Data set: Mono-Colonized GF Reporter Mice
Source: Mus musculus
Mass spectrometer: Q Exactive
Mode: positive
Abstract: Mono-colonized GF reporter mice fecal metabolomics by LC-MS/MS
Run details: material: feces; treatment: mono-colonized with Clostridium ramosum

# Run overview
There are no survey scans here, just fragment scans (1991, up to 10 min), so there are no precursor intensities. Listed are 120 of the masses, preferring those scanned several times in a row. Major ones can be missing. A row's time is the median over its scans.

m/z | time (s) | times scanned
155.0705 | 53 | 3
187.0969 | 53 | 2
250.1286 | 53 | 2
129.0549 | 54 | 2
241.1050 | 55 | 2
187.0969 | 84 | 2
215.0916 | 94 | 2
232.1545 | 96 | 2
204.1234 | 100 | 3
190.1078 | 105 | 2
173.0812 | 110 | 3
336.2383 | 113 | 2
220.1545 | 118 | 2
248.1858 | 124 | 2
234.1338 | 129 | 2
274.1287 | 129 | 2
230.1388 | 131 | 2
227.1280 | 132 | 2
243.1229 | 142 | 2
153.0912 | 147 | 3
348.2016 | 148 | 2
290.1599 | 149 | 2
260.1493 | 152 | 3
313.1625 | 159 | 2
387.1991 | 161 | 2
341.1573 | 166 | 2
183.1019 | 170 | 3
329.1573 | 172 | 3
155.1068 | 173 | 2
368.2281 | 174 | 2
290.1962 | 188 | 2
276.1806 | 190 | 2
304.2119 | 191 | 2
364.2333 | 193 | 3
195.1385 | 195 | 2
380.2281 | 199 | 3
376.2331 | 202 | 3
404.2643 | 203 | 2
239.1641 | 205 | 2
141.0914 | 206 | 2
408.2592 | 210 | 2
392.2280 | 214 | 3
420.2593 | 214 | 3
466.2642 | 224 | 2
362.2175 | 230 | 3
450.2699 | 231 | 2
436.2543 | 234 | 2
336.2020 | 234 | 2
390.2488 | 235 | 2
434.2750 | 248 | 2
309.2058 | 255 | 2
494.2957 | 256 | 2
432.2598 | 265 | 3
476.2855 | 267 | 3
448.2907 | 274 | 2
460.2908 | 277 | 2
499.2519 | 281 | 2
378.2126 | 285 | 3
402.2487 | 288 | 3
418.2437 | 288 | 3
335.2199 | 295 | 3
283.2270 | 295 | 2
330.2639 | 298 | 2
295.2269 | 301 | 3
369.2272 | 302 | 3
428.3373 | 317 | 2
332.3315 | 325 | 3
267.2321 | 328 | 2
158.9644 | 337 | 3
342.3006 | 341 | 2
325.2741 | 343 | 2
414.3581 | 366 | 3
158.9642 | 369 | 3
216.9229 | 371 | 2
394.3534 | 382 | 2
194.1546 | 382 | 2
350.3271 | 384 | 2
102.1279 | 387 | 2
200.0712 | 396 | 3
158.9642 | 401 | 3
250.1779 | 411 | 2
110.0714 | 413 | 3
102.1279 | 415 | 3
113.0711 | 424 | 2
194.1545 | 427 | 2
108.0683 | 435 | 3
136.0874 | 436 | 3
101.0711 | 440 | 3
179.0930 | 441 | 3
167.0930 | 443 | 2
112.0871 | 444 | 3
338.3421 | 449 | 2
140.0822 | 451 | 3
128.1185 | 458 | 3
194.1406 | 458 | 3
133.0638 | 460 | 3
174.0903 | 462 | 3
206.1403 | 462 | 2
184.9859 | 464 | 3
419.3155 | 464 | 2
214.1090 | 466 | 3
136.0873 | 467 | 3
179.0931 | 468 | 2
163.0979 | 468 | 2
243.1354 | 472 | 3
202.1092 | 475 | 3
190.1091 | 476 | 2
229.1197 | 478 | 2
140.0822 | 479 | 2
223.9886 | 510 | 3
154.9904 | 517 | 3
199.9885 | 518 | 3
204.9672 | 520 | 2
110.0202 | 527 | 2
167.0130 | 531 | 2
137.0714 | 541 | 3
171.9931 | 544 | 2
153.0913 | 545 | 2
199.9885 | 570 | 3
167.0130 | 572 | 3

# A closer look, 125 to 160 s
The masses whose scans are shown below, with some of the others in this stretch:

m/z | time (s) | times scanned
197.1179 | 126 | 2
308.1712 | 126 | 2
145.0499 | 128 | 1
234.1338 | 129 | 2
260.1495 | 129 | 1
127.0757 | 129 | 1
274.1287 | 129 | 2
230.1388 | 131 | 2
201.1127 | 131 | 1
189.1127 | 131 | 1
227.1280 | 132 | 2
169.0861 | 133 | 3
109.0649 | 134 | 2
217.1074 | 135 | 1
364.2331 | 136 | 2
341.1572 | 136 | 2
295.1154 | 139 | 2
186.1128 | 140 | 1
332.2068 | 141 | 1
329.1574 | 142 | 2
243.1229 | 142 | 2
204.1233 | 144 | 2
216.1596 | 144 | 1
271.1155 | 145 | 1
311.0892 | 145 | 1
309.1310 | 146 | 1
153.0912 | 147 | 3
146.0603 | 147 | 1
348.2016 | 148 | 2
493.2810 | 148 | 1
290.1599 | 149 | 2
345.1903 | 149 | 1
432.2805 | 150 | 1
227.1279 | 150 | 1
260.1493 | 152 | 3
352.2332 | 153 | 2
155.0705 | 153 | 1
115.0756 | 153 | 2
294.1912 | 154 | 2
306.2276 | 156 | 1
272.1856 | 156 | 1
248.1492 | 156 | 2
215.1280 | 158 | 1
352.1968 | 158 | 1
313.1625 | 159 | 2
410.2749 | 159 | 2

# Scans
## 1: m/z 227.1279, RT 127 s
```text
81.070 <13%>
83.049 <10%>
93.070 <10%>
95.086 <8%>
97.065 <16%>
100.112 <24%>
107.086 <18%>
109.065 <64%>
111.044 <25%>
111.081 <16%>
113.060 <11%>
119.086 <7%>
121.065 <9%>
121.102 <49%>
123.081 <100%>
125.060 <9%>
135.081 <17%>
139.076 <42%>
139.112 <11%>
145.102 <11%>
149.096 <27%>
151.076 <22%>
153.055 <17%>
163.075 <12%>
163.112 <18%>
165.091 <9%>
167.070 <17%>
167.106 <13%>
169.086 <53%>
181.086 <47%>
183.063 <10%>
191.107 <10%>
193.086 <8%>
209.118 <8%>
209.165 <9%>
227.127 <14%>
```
The ion is C12H19O4+.
Peaks:
  81.070 C6H9+
  83.049 C5H7O+
  93.070 C7H9+
  95.086 C7H11+
  97.065 C6H9O+
  107.086 C8H11+
  109.065 C7H9O+
  111.044 C6H7O2+
  111.081 C7H11O+
  113.060 C6H9O2+
  119.086 C9H11+
  121.065 C8H9O+
  125.060 C7H9O2+
  135.081 C9H11O+ (loss of C3H8O3)
  139.076 C8H11O2+ (loss of C4H8O2)
  139.112 C9H15O+ (loss of C3H4O3)
  145.102 C11H13+
  149.096 C10H13O+ (loss of C2H6O3)
  151.076 C9H11O2+ (loss of C3H8O2)
  153.055 C8H9O3+ (loss of C4H10O)
  163.075 C10H11O2+
  163.112 C11H15O+ (loss of CH2O2 + H2O)
  165.091 C10H13O2+ (loss of C2H6O2)
  167.070 C9H11O3+ (loss of C3H8O)
  167.106 C10H15O2+ (loss of C2H4O2)
  169.086 C9H13O3+ (loss of C3H6O)
  181.086 C10H13O3+ (loss of C2H6O)
  191.107 C12H15O2+ (loss of 2 H2O)
  193.086 C11H13O3+
  209.118 C12H17O3+ (loss of H2O)
  227.127 precursor

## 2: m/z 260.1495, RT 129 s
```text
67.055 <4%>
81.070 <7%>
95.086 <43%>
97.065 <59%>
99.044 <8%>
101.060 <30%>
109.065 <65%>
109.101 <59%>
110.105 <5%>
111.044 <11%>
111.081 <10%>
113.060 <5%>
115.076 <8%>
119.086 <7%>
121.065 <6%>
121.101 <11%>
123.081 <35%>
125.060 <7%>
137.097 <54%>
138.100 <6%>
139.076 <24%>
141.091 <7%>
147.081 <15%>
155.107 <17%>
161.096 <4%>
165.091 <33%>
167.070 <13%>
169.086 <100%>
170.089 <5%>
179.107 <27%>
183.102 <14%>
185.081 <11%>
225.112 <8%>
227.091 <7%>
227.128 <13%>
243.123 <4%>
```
The ion is C12H22NO5+.
Peaks:
  67.055 C5H7+
  81.070 C6H9+
  95.086 C7H11+
  97.065 C6H9O+
  99.044 C5H7O2+
  101.060 C5H9O2+
  109.065 C7H9O+
  109.101 C8H13+
  111.044 C6H7O2+
  111.081 C7H11O+
  113.060 C6H9O2+
  115.076 C6H11O2+
  119.086 C9H11+
  121.065 C8H9O+
  125.060 C7H9O2+
  139.076 C8H11O2+
  141.091 C8H13O2+
  147.081 C10H11O+
  155.107 C9H15O2+
  161.096 C11H13O+
  165.091 C10H13O2+
  167.070 C9H11O3+
  169.086 C9H13O3+ (loss of C3H9NO2)
  179.107 C11H15O2+
  183.102 C10H15O3+ (loss of C2H7NO2)
  185.081 C9H13O4+ (loss of C3H9NO)
  225.112 C12H17O4+ (loss of H2O + NH3)
  243.123 C12H19O5+ (loss of NH3)

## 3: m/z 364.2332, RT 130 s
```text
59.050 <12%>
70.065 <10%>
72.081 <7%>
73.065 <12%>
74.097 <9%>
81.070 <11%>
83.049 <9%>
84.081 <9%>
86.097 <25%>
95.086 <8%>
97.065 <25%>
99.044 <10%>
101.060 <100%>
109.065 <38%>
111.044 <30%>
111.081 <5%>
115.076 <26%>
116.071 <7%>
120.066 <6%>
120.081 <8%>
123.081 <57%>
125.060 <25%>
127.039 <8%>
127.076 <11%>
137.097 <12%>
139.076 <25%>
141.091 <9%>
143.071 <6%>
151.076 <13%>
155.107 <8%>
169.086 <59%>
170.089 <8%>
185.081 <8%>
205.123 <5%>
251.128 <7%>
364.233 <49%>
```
The ion is C17H34NO7+.
Peaks:
  59.050 C3H7O+
  73.065 C4H9O+
  81.070 C6H9+
  83.049 C5H7O+
  95.086 C7H11+
  97.065 C6H9O+
  99.044 C5H7O2+
  101.060 C5H9O2+
  109.065 C7H9O+
  111.044 C6H7O2+
  111.081 C7H11O+
  115.076 C6H11O2+
  125.060 C7H9O2+
  127.039 C6H7O3+
  127.076 C7H11O2+
  139.076 C8H11O2+
  141.091 C8H13O2+
  143.071 C7H11O3+
  151.076 C9H11O2+
  155.107 C9H15O2+
  169.086 C9H13O3+
  185.081 C9H13O4+
  251.128 C14H19O4+
  364.233 precursor

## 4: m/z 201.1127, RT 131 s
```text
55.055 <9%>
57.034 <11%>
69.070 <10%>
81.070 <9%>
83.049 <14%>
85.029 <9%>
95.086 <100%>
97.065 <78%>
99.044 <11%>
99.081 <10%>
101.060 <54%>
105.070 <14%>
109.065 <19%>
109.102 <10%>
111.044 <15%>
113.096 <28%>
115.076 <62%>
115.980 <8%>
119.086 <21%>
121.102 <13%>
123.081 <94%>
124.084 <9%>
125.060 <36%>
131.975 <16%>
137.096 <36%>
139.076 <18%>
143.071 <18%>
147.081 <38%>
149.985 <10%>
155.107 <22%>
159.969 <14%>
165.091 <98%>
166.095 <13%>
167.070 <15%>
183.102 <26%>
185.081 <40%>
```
The ion is C10H17O4+.
Peaks:
  55.055 C4H7+
  57.034 C3H5O+
  69.070 C5H9+
  81.070 C6H9+
  83.049 C5H7O+
  85.029 C4H5O2+
  95.086 C7H11+
  97.065 C6H9O+
  99.044 C5H7O2+
  99.081 C6H11O+
  101.060 C5H9O2+
  105.070 C8H9+
  109.065 C7H9O+ (loss of C3H8O3)
  109.102 C8H13+ (loss of C2H4O4)
  111.044 C6H7O2+ (loss of C4H10O2)
  113.096 C7H13O+ (loss of C3H4O3)
  115.076 C6H11O2+ (loss of C4H6O2)
  119.086 C9H11+
  125.060 C7H9O2+ (loss of C3H8O2)
  139.076 C8H11O2+ (loss of C2H6O2)
  143.071 C7H11O3+ (loss of C3H6O)
  147.081 C10H11O+ (loss of 3 H2O)
  155.107 C9H15O2+ (loss of CH2O2)
  165.091 C10H13O2+ (loss of 2 H2O)
  167.070 C9H11O3+
  183.102 C10H15O3+ (loss of H2O)
  185.081 C9H13O4+ (loss of CH4)

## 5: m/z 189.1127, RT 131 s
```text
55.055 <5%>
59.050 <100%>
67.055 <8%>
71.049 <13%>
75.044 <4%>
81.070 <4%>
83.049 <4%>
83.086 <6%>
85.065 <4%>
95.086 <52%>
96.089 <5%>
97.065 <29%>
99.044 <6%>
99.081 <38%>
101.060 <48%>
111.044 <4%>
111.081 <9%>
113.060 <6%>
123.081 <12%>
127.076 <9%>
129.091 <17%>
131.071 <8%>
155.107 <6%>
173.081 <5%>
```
The ion is C9H17O4+.
Peaks:
  55.055 C4H7+
  59.050 C3H7O+
  67.055 C5H7+
  71.049 C4H7O+
  75.044 C3H7O2+
  81.070 C6H9+
  83.049 C5H7O+
  83.086 C6H11+
  85.065 C5H9O+
  95.086 C7H11+ (loss of C2H6O4)
  97.065 C6H9O+ (loss of C3H8O3)
  99.044 C5H7O2+ (loss of C4H10O2)
  99.081 C6H11O+ (loss of C3H6O3)
  101.060 C5H9O2+ (loss of C4H8O2)
  111.044 C6H7O2+
  111.081 C7H11O+ (loss of C2H6O3)
  113.060 C6H9O2+ (loss of C3H8O2)
  127.076 C7H11O2+ (loss of C2H6O2)
  129.091 C7H13O2+ (loss of C2H4O2)
  131.071 C6H11O3+ (loss of C3H6O)
  173.081 C8H13O4+ (loss of CH4)

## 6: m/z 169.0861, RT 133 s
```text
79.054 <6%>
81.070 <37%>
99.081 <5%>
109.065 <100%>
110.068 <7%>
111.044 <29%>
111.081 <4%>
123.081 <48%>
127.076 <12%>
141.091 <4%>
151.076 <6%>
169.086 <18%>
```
The ion is C9H13O3+.
Peaks:
  79.054 C6H7+ (loss of C3H6O3)
  81.070 C6H9+ (loss of C3H4O3)
  99.081 C6H11O+ (loss of C3H2O2)
  109.065 C7H9O+ (loss of C2H4O2)
  111.044 C6H7O2+ (loss of C3H6O)
  111.081 C7H11O+ (loss of C2H2O2)
  127.076 C7H11O2+ (loss of C2H2O)
  141.091 C8H13O2+ (loss of CO)
  151.076 C9H11O2+ (loss of H2O)
  169.086 precursor

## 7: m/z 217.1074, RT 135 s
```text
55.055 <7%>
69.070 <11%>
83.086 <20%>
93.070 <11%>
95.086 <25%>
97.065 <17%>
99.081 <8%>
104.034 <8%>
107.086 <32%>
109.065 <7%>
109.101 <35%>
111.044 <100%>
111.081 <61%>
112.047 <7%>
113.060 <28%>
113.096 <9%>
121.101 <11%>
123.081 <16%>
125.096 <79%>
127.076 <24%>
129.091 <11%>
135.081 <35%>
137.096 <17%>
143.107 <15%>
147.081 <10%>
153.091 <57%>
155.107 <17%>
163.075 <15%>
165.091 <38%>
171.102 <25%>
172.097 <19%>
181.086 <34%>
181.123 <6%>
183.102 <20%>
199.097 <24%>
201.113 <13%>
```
The ion is C10H17O5+.
Peaks:
  55.055 C4H7+
  69.070 C5H9+
  83.086 C6H11+
  93.070 C7H9+
  95.086 C7H11+
  97.065 C6H9O+
  99.081 C6H11O+
  107.086 C8H11+
  109.065 C7H9O+
  109.101 C8H13+
  111.044 C6H7O2+
  111.081 C7H11O+
  113.060 C6H9O2+
  113.096 C7H13O+
  125.096 C8H13O+ (loss of C2H4O4)
  127.076 C7H11O2+ (loss of C3H6O3)
  129.091 C7H13O2+ (loss of C3H4O3)
  135.081 C9H11O+
  143.107 C8H15O2+ (loss of C2H2O3)
  153.091 C9H13O2+ (loss of CH2O2 + H2O)
  155.107 C9H15O2+ (loss of CH2O3)
  163.075 C10H11O2+ (loss of 3 H2O)
  171.102 C9H15O3+ (loss of CH2O2)
  181.086 C10H13O3+ (loss of 2 H2O)
  199.097 C10H15O4+ (loss of H2O)

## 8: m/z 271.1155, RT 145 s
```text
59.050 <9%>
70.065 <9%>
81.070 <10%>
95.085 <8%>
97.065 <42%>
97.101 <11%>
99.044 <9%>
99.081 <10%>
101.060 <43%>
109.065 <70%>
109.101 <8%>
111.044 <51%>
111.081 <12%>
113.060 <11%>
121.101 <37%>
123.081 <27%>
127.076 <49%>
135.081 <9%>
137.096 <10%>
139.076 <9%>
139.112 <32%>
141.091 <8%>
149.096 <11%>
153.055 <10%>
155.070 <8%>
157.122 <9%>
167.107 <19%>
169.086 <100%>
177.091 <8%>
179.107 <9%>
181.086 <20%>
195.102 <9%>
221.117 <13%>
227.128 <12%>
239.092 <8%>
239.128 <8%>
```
Best ion formula, uncertain: C11H20NaO6+. A better scan would help confirm this.
Peaks:
  59.050 C3H7O+
  81.070 C6H9+
  95.085 C7H11+
  97.065 C6H9O+
  97.101 C7H13+
  99.044 C5H7O2+
  99.081 C6H11O+
  101.060 C5H9O2+
  109.065 C7H9O+
  109.101 C8H13+
  111.044 C6H7O2+
  111.081 C7H11O+
  113.060 C6H9O2+
  127.076 C7H11O2+
  135.081 C9H11O+
  139.076 C8H11O2+
  139.112 C9H15O+
  141.091 C8H13O2+
  149.096 C10H13O+
  153.055 C8H9O3+
  155.070 C8H11O3+
  157.122 C9H17O2+
  167.107 C10H15O2+
  169.086 C9H13O3+
  177.091 C11H13O2+
  179.107 C11H15O2+
  181.086 C10H13O3+
  195.102 C11H15O3+

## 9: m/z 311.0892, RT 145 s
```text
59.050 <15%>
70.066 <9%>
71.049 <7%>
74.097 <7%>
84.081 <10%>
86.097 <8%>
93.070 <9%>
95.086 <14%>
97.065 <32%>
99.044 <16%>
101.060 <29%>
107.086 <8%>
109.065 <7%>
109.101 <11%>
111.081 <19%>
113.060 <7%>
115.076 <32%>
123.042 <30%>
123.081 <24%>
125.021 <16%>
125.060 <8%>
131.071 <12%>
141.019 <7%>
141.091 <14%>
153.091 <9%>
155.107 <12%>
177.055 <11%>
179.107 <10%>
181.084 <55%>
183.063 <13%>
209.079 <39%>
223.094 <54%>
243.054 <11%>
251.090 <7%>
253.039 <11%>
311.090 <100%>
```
By mass alone: 155.107 C9H15O2+, 141.091 C8H13O2+, 141.019 C6H5O4+, 131.071 C6H11O3+, 125.060 C7H9O2+, 115.076 C6H11O2+, 113.060 C6H9O2+, 111.081 C7H11O+, 109.101 C8H13+, 107.086 C8H11+, 101.060 C5H9O2+, 99.044 C5H7O2+, 97.065 C6H9O+, 95.086 C7H11+, 93.070 C7H9+, 86.097 C5H12N+, 84.081 C5H10N+, 74.097 C4H12N+, 71.049 C4H7O+, 70.066 C4H8N+, 59.050 C3H7O+. No formula scored well. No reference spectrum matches.

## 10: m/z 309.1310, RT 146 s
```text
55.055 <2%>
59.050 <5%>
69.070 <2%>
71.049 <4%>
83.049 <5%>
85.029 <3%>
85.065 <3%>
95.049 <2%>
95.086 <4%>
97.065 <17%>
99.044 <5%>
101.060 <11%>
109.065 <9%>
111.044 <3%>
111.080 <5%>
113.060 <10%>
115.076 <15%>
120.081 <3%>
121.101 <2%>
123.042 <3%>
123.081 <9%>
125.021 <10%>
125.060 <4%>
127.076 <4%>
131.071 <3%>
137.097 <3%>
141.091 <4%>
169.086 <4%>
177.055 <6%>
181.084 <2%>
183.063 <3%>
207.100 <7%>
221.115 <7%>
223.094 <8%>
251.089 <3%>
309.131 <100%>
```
By mass alone: 141.091 C8H13O2+, 131.071 C6H11O3+, 127.076 C7H11O2+, 125.060 C7H9O2+, 120.081 C8H10N+, 115.076 C6H11O2+, 113.060 C6H9O2+, 111.044 C6H7O2+, 109.065 C7H9O+, 101.060 C5H9O2+, 99.044 C5H7O2+, 97.065 C6H9O+, 95.086 C7H11+, 95.049 C6H7O+, 85.065 C5H9O+, 85.029 C4H5O2+, 83.049 C5H7O+, 71.049 C4H7O+, 69.070 C5H9+, 59.050 C3H7O+, 55.055 C4H7+. No formula scored well. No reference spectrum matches.

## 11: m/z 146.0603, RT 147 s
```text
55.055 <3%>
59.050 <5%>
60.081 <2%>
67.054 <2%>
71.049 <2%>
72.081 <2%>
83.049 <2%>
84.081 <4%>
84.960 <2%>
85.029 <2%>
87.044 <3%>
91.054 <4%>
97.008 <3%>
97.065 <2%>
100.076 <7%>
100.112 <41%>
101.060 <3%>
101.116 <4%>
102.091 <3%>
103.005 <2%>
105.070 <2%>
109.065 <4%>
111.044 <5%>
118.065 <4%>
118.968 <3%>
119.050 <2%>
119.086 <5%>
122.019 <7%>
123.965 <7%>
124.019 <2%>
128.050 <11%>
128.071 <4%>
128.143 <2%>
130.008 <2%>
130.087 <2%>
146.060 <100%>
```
The ion is C9H8NO+. A better scan would help confirm this.

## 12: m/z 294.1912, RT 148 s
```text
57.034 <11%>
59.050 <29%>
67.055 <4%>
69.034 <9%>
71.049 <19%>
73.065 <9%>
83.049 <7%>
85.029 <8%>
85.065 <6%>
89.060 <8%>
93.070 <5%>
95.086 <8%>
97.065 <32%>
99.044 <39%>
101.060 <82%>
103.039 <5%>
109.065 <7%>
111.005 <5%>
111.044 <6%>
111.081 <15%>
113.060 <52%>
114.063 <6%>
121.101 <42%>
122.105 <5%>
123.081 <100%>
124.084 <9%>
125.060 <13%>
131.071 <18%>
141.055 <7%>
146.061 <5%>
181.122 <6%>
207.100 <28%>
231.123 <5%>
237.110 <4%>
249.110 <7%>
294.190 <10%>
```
C13H28NO6+; most likely C13H24O6 as [M+NH4]+. No structure assigned.
Peaks:
  57.034 C3H5O+
  59.050 C3H7O+
  67.055 C5H7+
  69.034 C4H5O+
  71.049 C4H7O+
  73.065 C4H9O+
  83.049 C5H7O+
  85.029 C4H5O2+
  85.065 C5H9O+
  89.060 C4H9O2+
  93.070 C7H9+
  95.086 C7H11+
  97.065 C6H9O+
  99.044 C5H7O2+
  101.060 C5H9O2+
  103.039 C4H7O3+
  109.065 C7H9O+
  111.044 C6H7O2+
  111.081 C7H11O+
  113.060 C6H9O2+
  125.060 C7H9O2+
  131.071 C6H11O3+
  141.055 C7H9O3+
  181.122 C11H17O2+
  231.123 C11H19O5+
  294.190 precursor

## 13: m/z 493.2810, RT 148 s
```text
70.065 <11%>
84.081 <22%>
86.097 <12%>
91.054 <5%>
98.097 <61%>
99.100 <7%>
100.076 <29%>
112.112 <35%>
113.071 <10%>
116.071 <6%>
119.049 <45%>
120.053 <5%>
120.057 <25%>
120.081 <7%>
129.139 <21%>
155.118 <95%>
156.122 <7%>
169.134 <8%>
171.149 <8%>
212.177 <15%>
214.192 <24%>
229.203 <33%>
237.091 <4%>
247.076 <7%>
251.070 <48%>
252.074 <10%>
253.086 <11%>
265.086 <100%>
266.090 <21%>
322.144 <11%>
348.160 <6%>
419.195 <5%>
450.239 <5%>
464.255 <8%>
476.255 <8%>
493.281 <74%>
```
Tentatively O=C1C2c3cc(ccc3OC2c2ccc(O)cc2)C2CC(O)=NCCCN1CCCCNCCCN2 or a related isomer (C28H36N4O4, [M+H]+).
Peaks:
  70.065 C4H8N+
  84.081 C5H10N+
  86.097 C5H12N+
  91.054 C7H7+
  98.097 C6H12N+
  100.076 C5H10NO+
  112.112 C7H14N+
  113.071 C5H9N2O+
  116.071 C5H10NO2+
  119.049 C8H7O+
  120.057 C8H8O+•
  120.081 C8H10N+
  129.139 C7H17N2+
  155.118 C8H15N2O+
  169.134 C9H17N2O+
  171.149 C9H19N2O+
  212.177 C11H22N3O+
  214.192 C11H24N3O+
  229.203 C11H25N4O+
  237.091 C16H13O2+
  247.076 C17H11O2+
  251.070 C16H11O3+
  253.086 C16H13O3+
  265.086 C17H13O3+
  322.144 C20H20NO3+
  348.160 C22H22NO3+
  450.239 C26H32N3O4+ (loss of C2H5N)
  464.255 C27H34N3O4+ (loss of CH3N)
  476.255 C28H34N3O4+ (loss of NH3)
  493.281 precursor
Candidates for C28H36N4O4 [M+H]+, with the chance of each:
  0.35 O=C1C2c3cc(ccc3OC2c2ccc(O)cc2)C2CC(O)=NCCCN1CCCCNCCCN2
  0.12 O=C1CC2NCCCNCCCCN(CCCN1)C(=O)C=Cc1ccc(O)c(c1)Oc1ccc2cc1
  0.11 O=C1CC2NCCCNCCCCN(CCCN1)C(=O)C1c3c(cccc32)OC1c1ccc(O)cc1
  0.06 O=C1CC2NCCCCNCCCN(CCCN1)C(=O)C1c3cc2ccc3OC1c1ccc(O)cc1
  0.36 not listed

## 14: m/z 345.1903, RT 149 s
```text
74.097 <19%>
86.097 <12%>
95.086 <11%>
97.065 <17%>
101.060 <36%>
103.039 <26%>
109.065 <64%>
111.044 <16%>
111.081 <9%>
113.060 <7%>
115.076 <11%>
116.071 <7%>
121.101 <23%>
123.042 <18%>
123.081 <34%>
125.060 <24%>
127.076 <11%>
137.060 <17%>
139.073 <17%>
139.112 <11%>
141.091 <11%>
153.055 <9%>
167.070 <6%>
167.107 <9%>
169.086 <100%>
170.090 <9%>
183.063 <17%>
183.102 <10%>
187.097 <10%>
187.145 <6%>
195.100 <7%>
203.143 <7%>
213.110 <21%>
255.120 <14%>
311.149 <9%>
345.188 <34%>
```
By mass alone: 153.055 C8H9O3+, 141.091 C8H13O2+, 139.112 C9H15O+, 137.060 C8H9O2+, 127.076 C7H11O2+, 125.060 C7H9O2+, 116.071 C5H10NO2+, 115.076 C6H11O2+, 113.060 C6H9O2+, 111.081 C7H11O+, 111.044 C6H7O2+, 109.065 C7H9O+, 103.039 C4H7O3+, 101.060 C5H9O2+, 97.065 C6H9O+, 95.086 C7H11+, 86.097 C5H12N+, 74.097 C4H12N+. No formula scored well. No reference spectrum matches.

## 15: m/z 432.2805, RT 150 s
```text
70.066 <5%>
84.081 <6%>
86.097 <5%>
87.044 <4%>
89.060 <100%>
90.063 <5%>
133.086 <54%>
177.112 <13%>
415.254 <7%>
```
[M+NH4]+ of C18H38O10, probably Nonaethylene glycol, OCCOCCOCCOCCOCCOCCOCCOCCOCCO. Likely class: Organooxygen compounds.
Peaks:
  87.044 C4H7O2+
  89.060 C4H9O2+ (piece *CCOCCO)
  133.086 C6H13O3+ (piece *CCOCCOCCO)
  177.112 C8H17O4+ (piece *CCOCCOCCOCCO)
  415.254 C18H39O10+ (loss of NH3)
Candidates for C18H38O10 [M+NH4]+, with the chance of each:
  0.85 Nonaethylene glycol, OCCOCCOCCOCCOCCOCCOCCOCCOCCO
  0.15 not listed

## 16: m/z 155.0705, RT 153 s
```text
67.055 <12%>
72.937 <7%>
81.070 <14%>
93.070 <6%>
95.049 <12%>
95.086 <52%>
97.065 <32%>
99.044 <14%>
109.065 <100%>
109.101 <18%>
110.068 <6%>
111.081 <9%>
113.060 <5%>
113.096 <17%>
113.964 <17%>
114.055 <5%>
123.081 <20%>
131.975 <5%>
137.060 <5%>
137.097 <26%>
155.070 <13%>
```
The ion is C8H11O3+.
Peaks:
  67.055 C5H7+ (loss of C3H4O3)
  81.070 C6H9+ (loss of C2H2O3)
  93.070 C7H9+ (loss of CH2O3)
  95.049 C6H7O+ (loss of C2H4O2)
  97.065 C6H9O+ (loss of C2H2O2)
  99.044 C5H7O2+ (loss of C3H4O)
  109.065 C7H9O+ (loss of CH2O2)
  111.081 C7H11O+ (loss of CO2)
  113.060 C6H9O2+ (loss of C2H2O)
  137.060 C8H9O2+ (loss of H2O)
  155.070 precursor

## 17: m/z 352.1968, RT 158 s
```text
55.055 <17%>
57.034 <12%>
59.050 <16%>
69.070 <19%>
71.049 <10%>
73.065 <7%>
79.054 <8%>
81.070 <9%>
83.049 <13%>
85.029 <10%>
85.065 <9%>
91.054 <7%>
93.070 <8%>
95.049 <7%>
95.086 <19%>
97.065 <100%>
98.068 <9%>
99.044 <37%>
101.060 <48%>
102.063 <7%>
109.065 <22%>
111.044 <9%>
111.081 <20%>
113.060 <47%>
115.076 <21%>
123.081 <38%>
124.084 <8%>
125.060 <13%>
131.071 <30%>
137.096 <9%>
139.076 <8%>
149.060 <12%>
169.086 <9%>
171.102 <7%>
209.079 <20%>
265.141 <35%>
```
C15H30NO8+; most likely C15H26O8 as [M+NH4]+. No structure assigned.
Peaks:
  55.055 C4H7+
  57.034 C3H5O+
  59.050 C3H7O+
  69.070 C5H9+
  71.049 C4H7O+
  73.065 C4H9O+
  79.054 C6H7+
  81.070 C6H9+
  83.049 C5H7O+
  85.029 C4H5O2+
  85.065 C5H9O+
  91.054 C7H7+
  93.070 C7H9+
  95.049 C6H7O+
  95.086 C7H11+
  97.065 C6H9O+
  99.044 C5H7O2+
  101.060 C5H9O2+
  109.065 C7H9O+
  111.044 C6H7O2+
  111.081 C7H11O+
  113.060 C6H9O2+
  115.076 C6H11O2+
  125.060 C7H9O2+
  131.071 C6H11O3+
  139.076 C8H11O2+
  149.060 C9H9O2+
  169.086 C9H13O3+
  171.102 C9H15O3+

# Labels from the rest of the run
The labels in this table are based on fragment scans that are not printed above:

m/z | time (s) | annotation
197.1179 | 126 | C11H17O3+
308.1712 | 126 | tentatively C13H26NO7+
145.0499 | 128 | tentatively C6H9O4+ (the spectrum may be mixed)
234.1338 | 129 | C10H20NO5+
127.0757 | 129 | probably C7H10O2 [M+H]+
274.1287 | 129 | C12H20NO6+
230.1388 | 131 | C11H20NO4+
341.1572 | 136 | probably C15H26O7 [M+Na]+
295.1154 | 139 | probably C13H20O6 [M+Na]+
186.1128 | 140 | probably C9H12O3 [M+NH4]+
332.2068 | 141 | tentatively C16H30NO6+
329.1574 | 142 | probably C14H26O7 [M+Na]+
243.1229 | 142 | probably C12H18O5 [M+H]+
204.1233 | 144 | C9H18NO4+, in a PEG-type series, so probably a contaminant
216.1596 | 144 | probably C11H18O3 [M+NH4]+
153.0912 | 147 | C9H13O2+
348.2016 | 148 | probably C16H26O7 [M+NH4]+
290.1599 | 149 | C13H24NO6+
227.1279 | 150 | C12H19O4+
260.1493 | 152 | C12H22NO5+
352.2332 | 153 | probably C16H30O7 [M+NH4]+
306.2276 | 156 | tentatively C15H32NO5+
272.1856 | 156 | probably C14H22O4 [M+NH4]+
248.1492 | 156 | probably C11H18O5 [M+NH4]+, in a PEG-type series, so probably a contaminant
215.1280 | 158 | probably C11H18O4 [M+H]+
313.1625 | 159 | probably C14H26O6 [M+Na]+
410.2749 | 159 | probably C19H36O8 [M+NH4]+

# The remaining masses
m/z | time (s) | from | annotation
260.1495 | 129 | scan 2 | C12H22NO5+
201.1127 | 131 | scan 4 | C10H17O4+
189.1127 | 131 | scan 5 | C9H17O4+
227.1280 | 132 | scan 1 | C12H19O4+
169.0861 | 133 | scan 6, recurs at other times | C9H13O3+ (perhaps background, or a peak's tail)
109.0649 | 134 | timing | probably [M+H-H2O]+ of the molecule that gives 127.0757 (C7H10O2)
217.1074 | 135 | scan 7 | C10H17O5+
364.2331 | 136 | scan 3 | C17H34NO7+
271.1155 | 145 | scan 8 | tentatively C11H20NaO6+
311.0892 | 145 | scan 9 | unknown
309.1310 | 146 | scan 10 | unknown
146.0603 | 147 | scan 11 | probably C9H8NO+
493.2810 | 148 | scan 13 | tentatively O=C1C2c3cc(ccc3OC2c2ccc(O)cc2)C2CC(O)=NCCCN1CCCCNCCCN2 or an isomer, C28H36N4O4 [M+H]+
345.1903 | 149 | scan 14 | unknown
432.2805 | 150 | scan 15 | likely Nonaethylene glycol, C18H38O10 [M+NH4]+, usually a lab contaminant
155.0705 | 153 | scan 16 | C8H11O3+
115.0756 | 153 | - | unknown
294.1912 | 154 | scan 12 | probably C13H24O6 [M+NH4]+
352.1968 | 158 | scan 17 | probably C15H26O8 [M+NH4]+

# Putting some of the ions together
- At 129 s, 2 masses probably come from one molecule, C7H10O2: 127.0757 [M+H]+ and 109.0649 [M+H-H2O]+.